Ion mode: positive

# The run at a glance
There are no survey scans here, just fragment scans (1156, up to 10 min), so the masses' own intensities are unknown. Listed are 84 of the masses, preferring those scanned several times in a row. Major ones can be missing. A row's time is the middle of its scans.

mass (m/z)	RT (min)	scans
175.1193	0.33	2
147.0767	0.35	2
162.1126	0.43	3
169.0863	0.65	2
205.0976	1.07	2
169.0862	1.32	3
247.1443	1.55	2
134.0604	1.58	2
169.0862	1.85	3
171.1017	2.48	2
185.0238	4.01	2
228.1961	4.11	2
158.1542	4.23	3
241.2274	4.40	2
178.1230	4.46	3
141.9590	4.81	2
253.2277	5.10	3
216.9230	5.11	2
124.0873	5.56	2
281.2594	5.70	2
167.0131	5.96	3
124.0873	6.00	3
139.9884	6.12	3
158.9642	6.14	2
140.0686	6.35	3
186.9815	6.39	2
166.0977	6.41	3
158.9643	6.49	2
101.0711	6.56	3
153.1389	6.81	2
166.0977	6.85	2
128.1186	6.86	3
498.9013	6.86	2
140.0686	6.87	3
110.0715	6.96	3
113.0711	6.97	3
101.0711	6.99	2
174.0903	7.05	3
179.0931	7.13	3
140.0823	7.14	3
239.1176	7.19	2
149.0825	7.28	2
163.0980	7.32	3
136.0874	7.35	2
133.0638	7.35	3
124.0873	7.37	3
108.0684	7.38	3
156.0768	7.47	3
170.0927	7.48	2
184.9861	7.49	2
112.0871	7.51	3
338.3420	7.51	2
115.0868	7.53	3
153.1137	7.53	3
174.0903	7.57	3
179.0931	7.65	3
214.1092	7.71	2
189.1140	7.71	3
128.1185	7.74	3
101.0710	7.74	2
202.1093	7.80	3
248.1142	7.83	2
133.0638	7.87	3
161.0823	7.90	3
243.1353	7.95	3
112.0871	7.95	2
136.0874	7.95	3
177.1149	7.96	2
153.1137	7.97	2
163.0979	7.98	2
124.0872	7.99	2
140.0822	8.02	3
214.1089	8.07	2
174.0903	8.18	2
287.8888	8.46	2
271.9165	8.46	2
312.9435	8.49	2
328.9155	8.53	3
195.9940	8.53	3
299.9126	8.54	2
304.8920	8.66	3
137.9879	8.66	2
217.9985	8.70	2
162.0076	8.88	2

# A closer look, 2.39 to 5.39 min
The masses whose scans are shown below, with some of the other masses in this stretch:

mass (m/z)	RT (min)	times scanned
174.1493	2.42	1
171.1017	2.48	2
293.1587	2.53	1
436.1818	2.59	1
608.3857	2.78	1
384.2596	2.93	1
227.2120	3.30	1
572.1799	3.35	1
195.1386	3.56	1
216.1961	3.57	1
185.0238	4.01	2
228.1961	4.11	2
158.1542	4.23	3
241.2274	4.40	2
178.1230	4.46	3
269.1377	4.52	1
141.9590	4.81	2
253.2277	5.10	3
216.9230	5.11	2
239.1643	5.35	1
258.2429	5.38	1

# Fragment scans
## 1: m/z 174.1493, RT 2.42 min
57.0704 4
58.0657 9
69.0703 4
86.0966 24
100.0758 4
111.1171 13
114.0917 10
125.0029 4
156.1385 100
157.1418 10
C9H20NO2+; most likely C9H19NO2 as [M+H]+. No structure assigned. (p = 0.86).
Assigned peaks: 156.1385: C9H18NO+ (H2O lost); 114.0917: C6H12NO+ (C3H8O lost); 111.1171: C8H15+ (CH5NO2 lost); 100.0758: C5H10NO+ (C4H10O lost); 86.0966: C5H12N+ (C4H8O2 lost); 69.0703: C5H9+; 58.0657: C3H8N+; 57.0704: C4H9+

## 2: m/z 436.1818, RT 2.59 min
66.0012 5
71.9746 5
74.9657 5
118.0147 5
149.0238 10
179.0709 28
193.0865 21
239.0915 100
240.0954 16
C18H30NO11+; most likely C18H26O11 as [M+NH4]+. No structure assigned. (p = 0.98).
Assigned peaks: 239.0915: C12H15O5+; 193.0865: C11H13O3+; 179.0709: C10H11O3+; 149.0238: C8H5O3+

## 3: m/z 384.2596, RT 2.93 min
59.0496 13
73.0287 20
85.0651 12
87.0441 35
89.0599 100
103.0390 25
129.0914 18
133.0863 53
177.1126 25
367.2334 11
C17H38NO8+; most likely C17H34O8 as [M+NH4]+. No structure assigned. (p = 0.96).
Possible structures for C17H34O8 [M+NH4]+ (probability): C=CCOCCOCCOCCOCCOCCOCCOCCO: 50%; something else: 50%
Assigned peaks: 367.2334: C17H35O8+ (NH3 lost); 177.1126: C8H17O4+; 133.0863: C6H13O3+; 129.0914: C7H13O2+; 103.0390: C4H7O3+; 89.0599: C4H9O2+; 87.0441: C4H7O2+; 85.0651: C5H9O+; 73.0287: C3H5O2+; 59.0496: C3H7O+

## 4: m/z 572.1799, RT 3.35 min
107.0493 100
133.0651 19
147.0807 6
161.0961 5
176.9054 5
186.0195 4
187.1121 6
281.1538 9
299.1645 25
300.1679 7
C25H34NO12S+; most likely C25H30O12S as [M+NH4]+. No structure assigned. (p = 0.93).
Assigned peaks: 299.1645: C19H23O3+; 281.1538: C19H21O2+; 187.1121: C13H15O+; 161.0961: C11H13O+; 147.0807: C10H11O+; 133.0651: C9H9O+; 107.0493: C7H7O+

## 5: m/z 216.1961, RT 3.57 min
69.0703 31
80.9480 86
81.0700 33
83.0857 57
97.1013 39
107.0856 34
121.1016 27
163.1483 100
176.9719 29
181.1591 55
Ion formula C12H26NO2+; adduct and structure open. (p = 1.00).
Possible structures for C12H25NO2 [M+H]+ (probability): 12-hydroxydodecanamide, NC(=O)CCCCCCCCCCCO: 15%; 3-hydroxydodecanamide, CCCCCCCCCC(O)CC(N)=O: 7%; something else: 78%
Assigned peaks: 181.1591: C12H21O+ (H2O + NH3 lost); 163.1483: C12H19+ (2 H2O + NH3 lost); 121.1016: C9H13+; 107.0856: C8H11+; 97.1013: C7H13+; 83.0857: C6H11+; 81.0700: C6H9+; 69.0703: C5H9+

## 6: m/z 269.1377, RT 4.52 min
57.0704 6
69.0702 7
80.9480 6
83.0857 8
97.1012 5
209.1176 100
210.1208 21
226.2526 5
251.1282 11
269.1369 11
C14H21O5+; most likely C14H20O5 as [M+H]+. No structure assigned. (p = 0.93).
Possible structures for C14H20O5 [M+H]+ (probability): CCCCCc1oc(CCC(=O)O)c(C(=O)O)c1C: 48%; something else: 52%
Assigned peaks: 269.1369: C14H21O5+ precursor; 251.1282: C14H19O4+ (H2O lost); 209.1176: C12H17O3+ (C2H4O2 lost); 97.1012: C7H13+; 83.0857: C6H11+; 69.0702: C5H9+; 57.0704: C4H9+

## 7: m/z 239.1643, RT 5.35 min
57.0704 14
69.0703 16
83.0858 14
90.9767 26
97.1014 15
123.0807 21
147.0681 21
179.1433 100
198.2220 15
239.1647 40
C14H23O3+; most likely C14H22O3 as [M+H]+. No structure assigned. (p = 0.91).
Possible structures for C14H22O3 [M+H]+ (probability): 3,4-Dimethyl-5-pentyl-2-furanpropanoic acid, CCCCCc1oc(CCC(=O)O)c(C)c1C: 18%; something else: 82%
Assigned peaks: 239.1647: C14H23O3+ precursor; 179.1433: C12H19O+ (C2H4O2 lost); 123.0807: C8H11O+; 97.1014: C7H13+; 83.0858: C6H11+; 69.0703: C5H9+; 57.0704: C4H9+

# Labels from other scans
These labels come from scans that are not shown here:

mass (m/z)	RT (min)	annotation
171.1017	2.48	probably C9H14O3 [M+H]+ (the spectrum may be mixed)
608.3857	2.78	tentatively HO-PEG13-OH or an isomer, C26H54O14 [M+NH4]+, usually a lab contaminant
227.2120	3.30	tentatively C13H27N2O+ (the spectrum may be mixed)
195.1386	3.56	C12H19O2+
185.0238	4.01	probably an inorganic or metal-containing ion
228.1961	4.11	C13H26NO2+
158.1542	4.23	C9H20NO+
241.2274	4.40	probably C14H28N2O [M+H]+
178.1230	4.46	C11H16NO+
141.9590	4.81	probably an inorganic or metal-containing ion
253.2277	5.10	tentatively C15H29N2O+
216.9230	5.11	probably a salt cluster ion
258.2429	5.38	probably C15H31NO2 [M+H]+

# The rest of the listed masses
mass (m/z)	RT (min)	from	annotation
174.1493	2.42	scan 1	probably C9H19NO2 [M+H]+
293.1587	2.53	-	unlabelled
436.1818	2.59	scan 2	probably C18H26O11 [M+NH4]+
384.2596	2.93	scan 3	probably C17H34O8 [M+NH4]+
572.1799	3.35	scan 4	probably C25H30O12S [M+NH4]+
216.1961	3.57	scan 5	C12H26NO2+
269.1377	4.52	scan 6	probably C14H20O5 [M+H]+
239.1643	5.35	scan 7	probably C14H22O3 [M+H]+